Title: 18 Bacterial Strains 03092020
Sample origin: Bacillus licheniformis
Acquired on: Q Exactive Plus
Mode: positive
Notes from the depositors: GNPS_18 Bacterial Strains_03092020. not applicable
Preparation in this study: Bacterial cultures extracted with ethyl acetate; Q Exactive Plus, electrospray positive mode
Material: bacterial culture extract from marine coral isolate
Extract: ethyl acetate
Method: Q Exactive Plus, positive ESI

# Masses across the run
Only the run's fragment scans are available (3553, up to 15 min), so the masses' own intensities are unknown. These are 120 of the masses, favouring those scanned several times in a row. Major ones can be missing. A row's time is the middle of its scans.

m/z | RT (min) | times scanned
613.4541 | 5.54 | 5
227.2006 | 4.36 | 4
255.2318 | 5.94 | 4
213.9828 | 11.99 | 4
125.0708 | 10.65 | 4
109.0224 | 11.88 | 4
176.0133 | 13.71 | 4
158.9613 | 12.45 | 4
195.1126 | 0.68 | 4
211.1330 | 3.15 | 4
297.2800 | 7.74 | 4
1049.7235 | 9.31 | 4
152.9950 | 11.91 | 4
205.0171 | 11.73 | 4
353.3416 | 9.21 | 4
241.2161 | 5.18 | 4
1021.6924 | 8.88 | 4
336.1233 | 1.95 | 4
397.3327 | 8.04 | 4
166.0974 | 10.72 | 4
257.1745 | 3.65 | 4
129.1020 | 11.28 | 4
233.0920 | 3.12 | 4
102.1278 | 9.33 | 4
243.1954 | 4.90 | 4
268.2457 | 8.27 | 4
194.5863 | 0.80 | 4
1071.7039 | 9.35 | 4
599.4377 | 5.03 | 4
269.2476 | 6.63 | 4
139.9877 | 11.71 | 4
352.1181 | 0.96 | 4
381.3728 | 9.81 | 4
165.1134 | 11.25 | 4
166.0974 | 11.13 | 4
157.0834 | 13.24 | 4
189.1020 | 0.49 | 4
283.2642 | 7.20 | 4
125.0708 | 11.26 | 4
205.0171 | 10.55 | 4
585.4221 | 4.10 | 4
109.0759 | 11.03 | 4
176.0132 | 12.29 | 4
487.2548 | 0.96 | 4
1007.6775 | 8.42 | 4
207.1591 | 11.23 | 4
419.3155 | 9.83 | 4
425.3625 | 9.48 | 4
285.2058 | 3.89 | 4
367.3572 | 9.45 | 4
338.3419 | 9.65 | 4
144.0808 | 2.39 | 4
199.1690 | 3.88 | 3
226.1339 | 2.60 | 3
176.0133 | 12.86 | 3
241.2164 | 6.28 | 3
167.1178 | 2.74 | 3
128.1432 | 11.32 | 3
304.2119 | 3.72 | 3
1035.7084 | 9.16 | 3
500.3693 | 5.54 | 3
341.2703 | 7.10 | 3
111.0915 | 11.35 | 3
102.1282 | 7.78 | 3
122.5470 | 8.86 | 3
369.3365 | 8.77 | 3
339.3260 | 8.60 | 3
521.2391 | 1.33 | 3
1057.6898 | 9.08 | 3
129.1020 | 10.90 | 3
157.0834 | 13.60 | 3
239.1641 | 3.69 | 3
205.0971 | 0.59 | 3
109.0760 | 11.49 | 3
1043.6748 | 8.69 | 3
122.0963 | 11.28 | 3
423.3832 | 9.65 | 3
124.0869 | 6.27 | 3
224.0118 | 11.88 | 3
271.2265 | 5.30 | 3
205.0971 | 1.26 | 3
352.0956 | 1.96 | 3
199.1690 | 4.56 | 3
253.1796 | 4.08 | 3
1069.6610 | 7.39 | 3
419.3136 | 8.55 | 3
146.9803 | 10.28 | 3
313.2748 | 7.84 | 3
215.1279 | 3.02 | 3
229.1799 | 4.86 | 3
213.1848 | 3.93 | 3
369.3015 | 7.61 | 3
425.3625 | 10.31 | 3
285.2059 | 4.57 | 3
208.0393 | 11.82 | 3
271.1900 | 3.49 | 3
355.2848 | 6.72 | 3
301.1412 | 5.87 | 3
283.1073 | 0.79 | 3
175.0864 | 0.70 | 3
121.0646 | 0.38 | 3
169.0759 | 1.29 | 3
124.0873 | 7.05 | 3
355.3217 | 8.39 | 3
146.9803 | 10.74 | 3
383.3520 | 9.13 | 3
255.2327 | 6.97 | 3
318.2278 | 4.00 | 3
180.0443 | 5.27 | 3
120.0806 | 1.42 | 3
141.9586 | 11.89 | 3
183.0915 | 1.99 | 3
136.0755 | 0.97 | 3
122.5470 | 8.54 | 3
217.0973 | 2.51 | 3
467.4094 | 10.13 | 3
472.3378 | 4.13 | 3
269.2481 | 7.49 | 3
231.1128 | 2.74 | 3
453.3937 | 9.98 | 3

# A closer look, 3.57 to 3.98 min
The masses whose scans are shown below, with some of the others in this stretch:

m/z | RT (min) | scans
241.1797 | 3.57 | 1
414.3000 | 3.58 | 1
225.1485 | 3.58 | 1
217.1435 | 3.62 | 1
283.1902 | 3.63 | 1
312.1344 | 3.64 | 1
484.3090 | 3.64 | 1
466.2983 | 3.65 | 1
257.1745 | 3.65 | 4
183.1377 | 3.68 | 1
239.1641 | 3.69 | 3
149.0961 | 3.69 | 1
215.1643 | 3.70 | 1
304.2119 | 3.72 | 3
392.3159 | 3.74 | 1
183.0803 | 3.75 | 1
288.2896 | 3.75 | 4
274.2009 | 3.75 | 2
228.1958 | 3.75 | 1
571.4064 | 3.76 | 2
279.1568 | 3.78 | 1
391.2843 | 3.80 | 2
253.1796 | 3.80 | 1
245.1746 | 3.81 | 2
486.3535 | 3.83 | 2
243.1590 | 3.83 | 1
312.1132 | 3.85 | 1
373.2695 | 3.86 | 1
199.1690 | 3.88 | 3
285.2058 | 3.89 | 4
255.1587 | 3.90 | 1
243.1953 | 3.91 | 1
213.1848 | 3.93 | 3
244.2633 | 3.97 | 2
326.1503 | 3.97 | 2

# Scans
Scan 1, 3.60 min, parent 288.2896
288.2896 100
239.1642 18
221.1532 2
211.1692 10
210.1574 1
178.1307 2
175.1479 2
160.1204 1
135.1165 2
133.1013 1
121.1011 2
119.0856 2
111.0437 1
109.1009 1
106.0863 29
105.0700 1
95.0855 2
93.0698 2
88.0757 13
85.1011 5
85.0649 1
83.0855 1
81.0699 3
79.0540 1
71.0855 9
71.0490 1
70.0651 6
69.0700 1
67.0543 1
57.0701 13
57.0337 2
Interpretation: The ion is C17H38NO2+. Confidence 0.99.
Peaks: 288.2896 = C17H38NO2+ precursor | 135.1165 = C10H15+ | 121.1011 = C9H13+ | 95.0855 = C7H11+ | 93.0698 = C7H9+ | 85.1011 = C6H13+ | 85.0649 = C5H9O+ | 83.0855 = C6H11+ | 81.0699 = C6H9+ | 71.0855 = C5H11+ | 67.0543 = C5H7+ | 57.0701 = C4H9+ | 57.0337 = C3H5O+

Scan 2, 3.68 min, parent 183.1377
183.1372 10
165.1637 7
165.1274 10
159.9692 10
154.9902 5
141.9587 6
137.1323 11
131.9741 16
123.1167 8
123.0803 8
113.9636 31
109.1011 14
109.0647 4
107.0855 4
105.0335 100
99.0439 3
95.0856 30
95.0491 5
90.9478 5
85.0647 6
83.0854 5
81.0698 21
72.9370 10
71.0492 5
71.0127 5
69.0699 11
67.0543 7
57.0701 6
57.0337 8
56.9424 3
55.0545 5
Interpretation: Ion C11H19O2+, likely [M+H]+ of C11H18O2; structure open. Much of the strong signal is not assigned to this ion.

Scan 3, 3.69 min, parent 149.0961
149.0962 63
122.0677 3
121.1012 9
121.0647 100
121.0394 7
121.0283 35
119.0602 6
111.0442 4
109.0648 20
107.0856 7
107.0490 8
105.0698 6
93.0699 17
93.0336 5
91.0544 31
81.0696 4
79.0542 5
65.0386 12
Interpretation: The ion is C10H13O+. Confidence 1.00.
Peaks: 149.0962 = C10H13O+ precursor | 121.1012 = C9H13+ | 121.0647 = C8H9O+ | 109.0648 = C7H9O+ | 107.0856 = C8H11+ | 107.0490 = C7H7O+ | 105.0698 = C8H9+ | 93.0699 = C7H9+ | 93.0336 = C6H5O+ | 91.0544 = C7H7+ | 81.0696 = C6H9+ | 79.0542 = C6H7+ | 65.0386 = C5H5+

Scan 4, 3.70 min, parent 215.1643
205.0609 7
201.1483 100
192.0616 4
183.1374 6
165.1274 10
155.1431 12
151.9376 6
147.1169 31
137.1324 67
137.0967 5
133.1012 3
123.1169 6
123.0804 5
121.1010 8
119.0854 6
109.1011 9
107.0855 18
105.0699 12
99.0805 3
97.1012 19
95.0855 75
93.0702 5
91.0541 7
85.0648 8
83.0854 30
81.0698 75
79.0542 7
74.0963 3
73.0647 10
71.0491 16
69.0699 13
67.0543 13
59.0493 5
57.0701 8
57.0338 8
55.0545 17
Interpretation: Ion C12H23O3+, likely [M+H]+ of C12H22O3; structure open. Confidence 0.98.
Peaks: 201.1483 = C11H21O3+ | 183.1374 = C11H19O2+ | 165.1274 = C11H17O+ | 155.1431 = C10H19O+ | 147.1169 = C11H15+ | 137.1324 = C10H17+ | 137.0967 = C9H13O+ | 123.1169 = C9H15+ | 121.1010 = C9H13+ | 119.0854 = C9H11+ | 109.1011 = C8H13+ | 107.0855 = C8H11+ | 105.0699 = C8H9+ | 97.1012 = C7H13+ | 95.0855 = C7H11+ | 93.0702 = C7H9+ | 91.0541 = C7H7+ | 85.0648 = C5H9O+ | 83.0854 = C6H11+ | 81.0698 = C6H9+ | 79.0542 = C6H7+ | 73.0647 = C4H9O+ | 71.0491 = C4H7O+ | 69.0699 = C5H9+ | 67.0543 = C5H7+ | 59.0493 = C3H7O+ | 57.0701 = C4H9+ | 57.0338 = C3H5O+ | 55.0545 = C4H7+

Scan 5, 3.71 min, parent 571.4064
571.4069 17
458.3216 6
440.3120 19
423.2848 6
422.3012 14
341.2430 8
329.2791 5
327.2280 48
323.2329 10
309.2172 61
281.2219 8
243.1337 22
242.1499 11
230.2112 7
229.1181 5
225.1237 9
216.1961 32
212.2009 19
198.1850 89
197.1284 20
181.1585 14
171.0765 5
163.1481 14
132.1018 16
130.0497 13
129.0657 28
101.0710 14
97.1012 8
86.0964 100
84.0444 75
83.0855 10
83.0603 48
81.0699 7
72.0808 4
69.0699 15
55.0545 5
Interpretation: Ion C29H55N4O7+, likely [M+H]+ of C29H54N4O7; structure open. Confidence 0.99.
Peaks: 571.4069 = C29H55N4O7+ precursor | 458.3216 = C23H44N3O6+ | 440.3120 = C23H42N3O5+ | 423.2848 = C23H39N2O5+ | 422.3012 = C23H40N3O4+ | 341.2430 = C18H33N2O4+ | 329.2791 = C18H37N2O3+ | 327.2280 = C17H31N2O4+ | 323.2329 = C18H31N2O3+ | 309.2172 = C17H29N2O3+ | 281.2219 = C16H29N2O2+ | 243.1337 = C11H19N2O4+ | 242.1499 = C11H20N3O3+ | 230.2112 = C13H28NO2+ | 229.1181 = C10H17N2O4+ | 225.1237 = C11H17N2O3+ | 216.1961 = C12H26NO2+ | 212.2009 = C13H26NO+ | 198.1850 = C12H24NO+ | 197.1284 = C10H17N2O2+ | 181.1585 = C12H21O+ | 171.0765 = C7H11N2O3+ | 163.1481 = C12H19+ | 132.1018 = C6H14NO2+ | 130.0497 = C5H8NO3+ | 129.0657 = C5H9N2O2+ | 101.0710 = C4H9N2O+ | 97.1012 = C7H13+ | 86.0964 = C5H12N+ | 84.0444 = C4H6NO+ | 83.0855 = C6H11+ | 83.0603 = C4H7N2+ | 81.0699 = C6H9+ | 72.0808 = C4H10N+ | 69.0699 = C5H9+ | 55.0545 = C4H7+

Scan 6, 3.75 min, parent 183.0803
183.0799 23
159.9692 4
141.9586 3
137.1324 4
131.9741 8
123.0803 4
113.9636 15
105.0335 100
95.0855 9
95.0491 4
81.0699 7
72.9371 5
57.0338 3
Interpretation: [M+H]+ of C13H10O, probably Benzophenone, O=C(c1ccccc1)c1ccccc1. Confidence 0.73. Likely class: Benzene and substituted derivatives.
Peaks: 183.0799 = C13H11O+ precursor | 105.0335 = C7H5O+ benzoyl | 95.0491 = C6H7O+
Possible structures for C13H10O [M+H]+ (probability): 73% Benzophenone, O=C(c1ccccc1)c1ccccc1 | 4% C=C1C=CC=C1C(=O)c1ccccc1 (in silico) | 23% other

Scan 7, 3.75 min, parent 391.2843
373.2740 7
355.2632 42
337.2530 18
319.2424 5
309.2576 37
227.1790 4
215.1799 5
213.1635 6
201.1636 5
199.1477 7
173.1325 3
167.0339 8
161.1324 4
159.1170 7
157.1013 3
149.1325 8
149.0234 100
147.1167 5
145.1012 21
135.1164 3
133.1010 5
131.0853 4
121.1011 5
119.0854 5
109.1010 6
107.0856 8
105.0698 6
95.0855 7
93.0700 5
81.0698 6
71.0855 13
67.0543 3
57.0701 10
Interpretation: The ion is C24H39O4+. Confidence 1.00. Likely class: Steroids and steroid derivatives.
Peaks: 373.2740 = C24H37O3+ | 355.2632 = C24H35O2+ | 337.2530 = C24H33O+ | 319.2424 = C24H31+ | 309.2576 = C23H33+ | 227.1790 = C17H23+ | 215.1799 = C16H23+ | 213.1635 = C16H21+ | 201.1636 = C15H21+ | 199.1477 = C15H19+ | 167.0339 = C8H7O4+ | 159.1170 = C12H15+ | 149.1325 = C11H17+ | 149.0234 = C8H5O3+ | 147.1167 = C11H15+ | 145.1012 = C11H13+ | 133.1010 = C10H13+ | 121.1011 = C9H13+ | 119.0854 = C9H11+ | 109.1010 = C8H13+ | 107.0856 = C8H11+ | 105.0698 = C8H9+ | 95.0855 = C7H11+ | 93.0700 = C7H9+ | 81.0698 = C6H9+ | 71.0855 = C5H11+ | 57.0701 = C4H9+

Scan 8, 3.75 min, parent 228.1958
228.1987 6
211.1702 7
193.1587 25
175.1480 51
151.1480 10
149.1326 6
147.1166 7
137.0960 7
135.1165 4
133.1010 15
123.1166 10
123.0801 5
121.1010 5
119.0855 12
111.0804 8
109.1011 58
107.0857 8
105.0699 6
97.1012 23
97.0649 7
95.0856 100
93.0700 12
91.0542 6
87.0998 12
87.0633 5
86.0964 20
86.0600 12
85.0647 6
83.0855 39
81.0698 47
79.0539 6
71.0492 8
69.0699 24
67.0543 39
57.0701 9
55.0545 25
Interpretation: The ion is C13H26NO2+. Confidence 1.00. Likely class: Fatty Acyls.
Peaks: 211.1702 = C13H23O2+ | 193.1587 = C13H21O+ | 175.1480 = C13H19+ | 151.1480 = C11H19+ | 149.1326 = C11H17+ | 147.1166 = C11H15+ | 135.1165 = C10H15+ | 133.1010 = C10H13+ | 123.1166 = C9H15+ | 123.0801 = C8H11O+ | 121.1010 = C9H13+ | 119.0855 = C9H11+ | 111.0804 = C7H11O+ | 109.1011 = C8H13+ | 107.0857 = C8H11+ | 105.0699 = C8H9+ | 97.1012 = C7H13+ | 97.0649 = C6H9O+ | 95.0856 = C7H11+ | 93.0700 = C7H9+ | 91.0542 = C7H7+ | 86.0964 = C5H12N+ | 86.0600 = C4H8NO+ | 85.0647 = C5H9O+ | 83.0855 = C6H11+ | 81.0698 = C6H9+ | 79.0539 = C6H7+ | 71.0492 = C4H7O+ | 69.0699 = C5H9+ | 67.0543 = C5H7+ | 57.0701 = C4H9+ | 55.0545 = C4H7+

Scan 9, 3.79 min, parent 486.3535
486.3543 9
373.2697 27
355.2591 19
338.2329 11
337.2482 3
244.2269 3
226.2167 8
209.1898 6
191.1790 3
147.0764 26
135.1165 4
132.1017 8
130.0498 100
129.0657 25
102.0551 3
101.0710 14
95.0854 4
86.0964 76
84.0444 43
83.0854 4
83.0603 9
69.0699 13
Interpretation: Ion C25H48N3O6+, likely [M+H]+ of C25H47N3O6; structure open. Confidence 0.99.
Peaks: 486.3543 = C25H48N3O6+ precursor | 373.2697 = C19H37N2O5+ | 355.2591 = C19H35N2O4+ | 338.2329 = C19H32NO4+ | 226.2167 = C14H28NO+ | 209.1898 = C14H25O+ | 147.0764 = C5H11N2O3+ | 135.1165 = C10H15+ | 132.1017 = C6H14NO2+ | 130.0498 = C5H8NO3+ | 129.0657 = C5H9N2O2+ | 101.0710 = C4H9N2O+ | 86.0964 = C5H12N+ | 84.0444 = C4H6NO+ | 83.0603 = C4H7N2+ | 69.0699 = C5H9+

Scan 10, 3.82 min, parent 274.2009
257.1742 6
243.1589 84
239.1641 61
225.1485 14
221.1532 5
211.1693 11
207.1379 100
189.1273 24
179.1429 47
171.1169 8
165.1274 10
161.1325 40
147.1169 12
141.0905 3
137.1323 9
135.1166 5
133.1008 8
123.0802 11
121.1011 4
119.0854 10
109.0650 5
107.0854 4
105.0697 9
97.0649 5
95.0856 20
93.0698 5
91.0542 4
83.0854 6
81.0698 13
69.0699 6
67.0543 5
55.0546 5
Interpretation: The ion is C14H28NO4+. Confidence 1.00.
Peaks: 257.1742 = C14H25O4+ | 243.1589 = C13H23O4+ | 239.1641 = C14H23O3+ | 225.1485 = C13H21O3+ | 221.1532 = C14H21O2+ | 211.1693 = C13H23O2+ | 207.1379 = C13H19O2+ | 189.1273 = C13H17O+ | 179.1429 = C12H19O+ | 171.1169 = C13H15+ | 165.1274 = C11H17O+ | 161.1325 = C12H17+ | 147.1169 = C11H15+ | 137.1323 = C10H17+ | 135.1166 = C10H15+ | 133.1008 = C10H13+ | 123.0802 = C8H11O+ | 119.0854 = C9H11+ | 109.0650 = C7H9O+ | 107.0854 = C8H11+ | 105.0697 = C8H9+ | 97.0649 = C6H9O+ | 95.0856 = C7H11+ | 93.0698 = C7H9+ | 91.0542 = C7H7+ | 83.0854 = C6H11+ | 81.0698 = C6H9+ | 69.0699 = C5H9+ | 67.0543 = C5H7+ | 55.0546 = C4H7+

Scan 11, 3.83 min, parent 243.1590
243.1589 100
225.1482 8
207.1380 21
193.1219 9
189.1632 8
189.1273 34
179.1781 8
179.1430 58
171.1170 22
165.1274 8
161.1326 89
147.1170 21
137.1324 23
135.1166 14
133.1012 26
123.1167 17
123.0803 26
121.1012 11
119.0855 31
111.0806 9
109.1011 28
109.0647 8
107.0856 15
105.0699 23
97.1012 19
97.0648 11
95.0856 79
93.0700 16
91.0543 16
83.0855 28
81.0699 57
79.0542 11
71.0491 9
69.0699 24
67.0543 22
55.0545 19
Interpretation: The ion is C13H23O4+. Confidence 1.00. Likely class: Fatty Acyls.
Peaks: 243.1589 = C13H23O4+ precursor | 225.1482 = C13H21O3+ | 207.1380 = C13H19O2+ | 193.1219 = C12H17O2+ | 189.1273 = C13H17O+ | 179.1430 = C12H19O+ | 171.1170 = C13H15+ | 165.1274 = C11H17O+ | 161.1326 = C12H17+ | 147.1170 = C11H15+ | 137.1324 = C10H17+ | 135.1166 = C10H15+ | 133.1012 = C10H13+ | 123.1167 = C9H15+ | 123.0803 = C8H11O+ | 121.1012 = C9H13+ | 119.0855 = C9H11+ | 111.0806 = C7H11O+ | 109.1011 = C8H13+ | 109.0647 = C7H9O+ | 107.0856 = C8H11+ | 105.0699 = C8H9+ | 97.1012 = C7H13+ | 97.0648 = C6H9O+ | 95.0856 = C7H11+ | 93.0700 = C7H9+ | 91.0543 = C7H7+ | 83.0855 = C6H11+ | 81.0699 = C6H9+ | 79.0542 = C6H7+ | 71.0491 = C4H7O+ | 69.0699 = C5H9+ | 67.0543 = C5H7+ | 55.0545 = C4H7+

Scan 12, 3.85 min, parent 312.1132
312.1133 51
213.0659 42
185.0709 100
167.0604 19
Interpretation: Ion C20H14N3O+, likely [M+H]+ of C20H13N3O; structure open. Confidence 0.99.
Peaks: 312.1133 = C20H14N3O+ precursor | 185.0709 = C11H9N2O+ | 167.0604 = C11H7N2+
Possible structures for C20H13N3O [M+H]+ (probability): 16% (1H-Indol-3-yl)(9H-pyrido[3,4-b]indol-1-yl)methanone, O=C(c1c[nH]c2ccccc12)c1nccc2c1[nH]c1ccccc12 | 10% Marinoquinoline F, O=C(c1c[nH]c2ccccc12)c1nc2ccccc2c2cc[nH]c12 | 74% other

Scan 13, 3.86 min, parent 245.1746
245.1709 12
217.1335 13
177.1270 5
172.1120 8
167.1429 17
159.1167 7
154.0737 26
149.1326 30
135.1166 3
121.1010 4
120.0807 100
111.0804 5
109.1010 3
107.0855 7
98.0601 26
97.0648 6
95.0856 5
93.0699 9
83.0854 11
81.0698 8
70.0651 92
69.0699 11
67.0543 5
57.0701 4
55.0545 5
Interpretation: Small ions: 172.1120 C12H14N+, 167.1429 C11H19O+, 120.0807 C8H10N+, 97.0648 C6H9O+, 95.0856 C7H11+, 83.0854 C6H11+, 81.0698 C6H9+, 70.0651 C4H8N+, 69.0699 C5H9+, 67.0543 C5H7+. Often a marker: 120.0807 (phenylalanine immonium), 70.0651 (proline immonium); isomers are possible.

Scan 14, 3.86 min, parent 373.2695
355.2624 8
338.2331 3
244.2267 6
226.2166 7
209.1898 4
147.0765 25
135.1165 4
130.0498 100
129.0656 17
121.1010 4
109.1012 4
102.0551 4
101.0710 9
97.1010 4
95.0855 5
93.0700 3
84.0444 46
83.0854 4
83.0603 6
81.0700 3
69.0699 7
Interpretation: The ion is C19H37N2O5+. Confidence 1.00. Likely class: Carboxylic acids and derivatives.
Peaks: 244.2267 = C14H30NO2+ | 226.2166 = C14H28NO+ | 209.1898 = C14H25O+ | 147.0765 = C5H11N2O3+ | 135.1165 = C10H15+ | 130.0498 = C5H8NO3+ | 129.0656 = C5H9N2O2+ | 101.0710 = C4H9N2O+ | 95.0855 = C7H11+ | 84.0444 = C4H6NO+ | 83.0854 = C6H11+ | 83.0603 = C4H7N2+ | 69.0699 = C5H9+

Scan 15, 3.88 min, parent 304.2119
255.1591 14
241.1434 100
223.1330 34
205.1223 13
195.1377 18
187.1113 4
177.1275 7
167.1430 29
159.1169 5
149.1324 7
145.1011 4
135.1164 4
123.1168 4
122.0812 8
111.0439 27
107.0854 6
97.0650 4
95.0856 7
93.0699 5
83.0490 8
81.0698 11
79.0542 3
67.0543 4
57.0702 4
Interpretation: The ion is C15H30NO5+. Confidence 1.00.
Peaks: 255.1591 = C14H23O4+ | 241.1434 = C13H21O4+ | 223.1330 = C13H19O3+ | 205.1223 = C13H17O2+ | 195.1377 = C12H19O2+ | 177.1275 = C12H17O+ | 167.1430 = C11H19O+ | 159.1169 = C12H15+ | 149.1324 = C11H17+ | 135.1164 = C10H15+ | 111.0439 = C6H7O2+ | 107.0854 = C8H11+ | 97.0650 = C6H9O+ | 95.0856 = C7H11+ | 93.0699 = C7H9+ | 83.0490 = C5H7O+ | 81.0698 = C6H9+ | 67.0543 = C5H7+

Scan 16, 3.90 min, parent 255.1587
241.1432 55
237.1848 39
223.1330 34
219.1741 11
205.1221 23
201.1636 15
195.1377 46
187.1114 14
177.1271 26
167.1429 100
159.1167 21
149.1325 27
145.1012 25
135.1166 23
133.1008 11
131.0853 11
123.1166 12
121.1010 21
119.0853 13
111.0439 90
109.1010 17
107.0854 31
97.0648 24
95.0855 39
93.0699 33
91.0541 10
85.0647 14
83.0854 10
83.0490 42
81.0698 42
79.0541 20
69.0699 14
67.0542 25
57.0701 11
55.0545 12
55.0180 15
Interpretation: The ion is C14H23O4+. Possibly formed in the source. Confidence 1.00.
Peaks: 241.1432 = C13H21O4+ | 223.1330 = C13H19O3+ | 205.1221 = C13H17O2+ | 195.1377 = C12H19O2+ | 187.1114 = C13H15O+ | 177.1271 = C12H17O+ | 167.1429 = C11H19O+ | 159.1167 = C12H15+ | 149.1325 = C11H17+ | 145.1012 = C11H13+ | 135.1166 = C10H15+ | 133.1008 = C10H13+ | 131.0853 = C10H11+ | 123.1166 = C9H15+ | 121.1010 = C9H13+ | 119.0853 = C9H11+ | 111.0439 = C6H7O2+ | 109.1010 = C8H13+ | 107.0854 = C8H11+ | 97.0648 = C6H9O+ | 95.0855 = C7H11+ | 93.0699 = C7H9+ | 91.0541 = C7H7+ | 85.0647 = C5H9O+ | 83.0854 = C6H11+ | 83.0490 = C5H7O+ | 81.0698 = C6H9+ | 79.0541 = C6H7+ | 69.0699 = C5H9+ | 67.0542 = C5H7+ | 57.0701 = C4H9+ | 55.0545 = C4H7+ | 55.0180 = C3H3O+

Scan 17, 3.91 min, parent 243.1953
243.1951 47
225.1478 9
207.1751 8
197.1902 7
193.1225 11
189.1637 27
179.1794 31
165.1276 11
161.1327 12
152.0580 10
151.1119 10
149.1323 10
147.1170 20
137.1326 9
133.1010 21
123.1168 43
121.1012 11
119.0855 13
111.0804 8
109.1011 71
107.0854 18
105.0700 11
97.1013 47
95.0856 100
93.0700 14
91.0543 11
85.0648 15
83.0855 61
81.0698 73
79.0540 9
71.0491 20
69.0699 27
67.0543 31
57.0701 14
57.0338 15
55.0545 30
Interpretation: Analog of FA 18:2;O; mass difference -54.0470, -C4H6. Formula C14H26O3, [M+H]+. Treat the relationship as a lead only.
Peaks: 243.1951 = C14H27O3+ precursor | 207.1751 = C14H23O+ | 189.1637 = C14H21+ | 161.1327 = C12H17+ | 149.1323 = C11H17+ | 147.1170 = C11H15+ | 137.1326 = C10H17+ | 133.1010 = C10H13+ | 123.1168 = C9H15+ | 121.1012 = C9H13+ | 119.0855 = C9H11+ | 111.0804 = C7H11O+ | 109.1011 = C8H13+ | 107.0854 = C8H11+ | 105.0700 = C8H9+ | 97.1013 = C7H13+ | 95.0856 = C7H11+ | 93.0700 = C7H9+ | 91.0543 = C7H7+ | 85.0648 = C5H9O+ | 83.0855 = C6H11+ | 81.0698 = C6H9+ | 79.0540 = C6H7+ | 71.0491 = C4H7O+ | 69.0699 = C5H9+ | 67.0543 = C5H7+ | 57.0701 = C4H9+ | 57.0338 = C3H5O+ | 55.0545 = C4H7+

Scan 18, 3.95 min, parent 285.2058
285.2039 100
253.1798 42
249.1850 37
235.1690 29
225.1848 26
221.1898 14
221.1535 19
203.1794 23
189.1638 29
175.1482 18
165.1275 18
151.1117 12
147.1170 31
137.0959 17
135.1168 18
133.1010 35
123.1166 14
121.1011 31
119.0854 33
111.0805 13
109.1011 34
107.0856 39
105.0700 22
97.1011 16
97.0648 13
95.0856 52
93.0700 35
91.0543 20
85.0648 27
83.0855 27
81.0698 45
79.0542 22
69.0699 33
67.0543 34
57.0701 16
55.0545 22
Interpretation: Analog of Acaranoic acid (CCCCCCCCCCC1CC(C(=O)O)C(C)C(=O)O1); mass difference -14.0157, -CH2. Likely C16H28O4, observed as [M+H]+. The formula is firmer than the structure.
Peaks: 285.2039 = C16H29O4+ precursor | 249.1850 = C16H25O2+ | 221.1898 = C15H25O+ | 203.1794 = C15H23+ | 189.1638 = C14H21+ | 175.1482 = C13H19+ | 147.1170 = C11H15+ | 137.0959 = C9H13O+ | 135.1168 = C10H15+ | 133.1010 = C10H13+ | 123.1166 = C9H15+ | 121.1011 = C9H13+ | 119.0854 = C9H11+ | 111.0805 = C7H11O+ | 109.1011 = C8H13+ | 107.0856 = C8H11+ | 105.0700 = C8H9+ | 97.1011 = C7H13+ | 95.0856 = C7H11+ | 93.0700 = C7H9+ | 91.0543 = C7H7+ | 83.0855 = C6H11+ | 81.0698 = C6H9+ | 79.0542 = C6H7+ | 69.0699 = C5H9+ | 67.0543 = C5H7+ | 57.0701 = C4H9+ | 55.0545 = C4H7+

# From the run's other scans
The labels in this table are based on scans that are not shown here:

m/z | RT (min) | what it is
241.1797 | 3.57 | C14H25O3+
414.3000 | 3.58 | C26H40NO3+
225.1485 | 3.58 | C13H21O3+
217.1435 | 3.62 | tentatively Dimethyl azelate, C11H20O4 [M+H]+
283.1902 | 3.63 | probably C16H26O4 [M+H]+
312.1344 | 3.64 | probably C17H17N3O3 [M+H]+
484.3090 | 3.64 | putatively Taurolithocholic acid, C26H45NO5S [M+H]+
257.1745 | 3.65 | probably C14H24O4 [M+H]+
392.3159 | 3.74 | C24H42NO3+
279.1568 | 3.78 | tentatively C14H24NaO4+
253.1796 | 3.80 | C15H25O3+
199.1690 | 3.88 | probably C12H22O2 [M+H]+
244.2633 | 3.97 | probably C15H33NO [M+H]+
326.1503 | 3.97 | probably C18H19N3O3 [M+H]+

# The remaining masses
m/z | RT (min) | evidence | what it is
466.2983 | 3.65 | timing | probably [M+H-H2O]+ of the molecule that gives 484.3090 (putatively Taurolithocholic acid)
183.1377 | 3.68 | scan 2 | probably C11H18O2 [M+H]+ (the spectrum may be mixed)
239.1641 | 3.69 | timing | probably [M+H-H2O]+ of the molecule that gives 257.1745 (C14H24O4)
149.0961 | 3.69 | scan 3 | C10H13O+
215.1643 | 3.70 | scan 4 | probably C12H22O3 [M+H]+
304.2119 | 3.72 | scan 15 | C15H30NO5+
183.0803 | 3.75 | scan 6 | likely Benzophenone, C13H10O [M+H]+, usually a lab contaminant
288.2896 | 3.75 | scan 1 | C17H38NO2+
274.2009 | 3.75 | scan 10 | C14H28NO4+
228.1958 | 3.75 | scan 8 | C13H26NO2+
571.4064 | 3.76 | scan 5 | probably C29H54N4O7 [M+H]+
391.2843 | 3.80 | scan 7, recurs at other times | C24H39O4+ (perhaps background, or a peak's tail)
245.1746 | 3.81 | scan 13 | unlabelled
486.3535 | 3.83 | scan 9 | probably C25H47N3O6 [M+H]+
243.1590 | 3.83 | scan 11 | C13H23O4+
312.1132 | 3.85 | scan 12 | probably C20H13N3O [M+H]+
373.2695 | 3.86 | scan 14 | C19H37N2O5+
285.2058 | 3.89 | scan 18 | probably C16H28O4 [M+H]+
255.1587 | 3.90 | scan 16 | C14H23O4+
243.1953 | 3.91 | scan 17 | probably C14H26O3 [M+H]+
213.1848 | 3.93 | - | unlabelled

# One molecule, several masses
- At 3.64 min, 2 masses probably come from one molecule, putatively Taurolithocholic acid (C26H45NO5S): 484.3090 [M+H]+ and 466.2983 [M+H-H2O]+.
- At 3.65 min, 2 masses probably come from one molecule, C14H24O4: 257.1745 [M+H]+ and 239.1641 [M+H-H2O]+.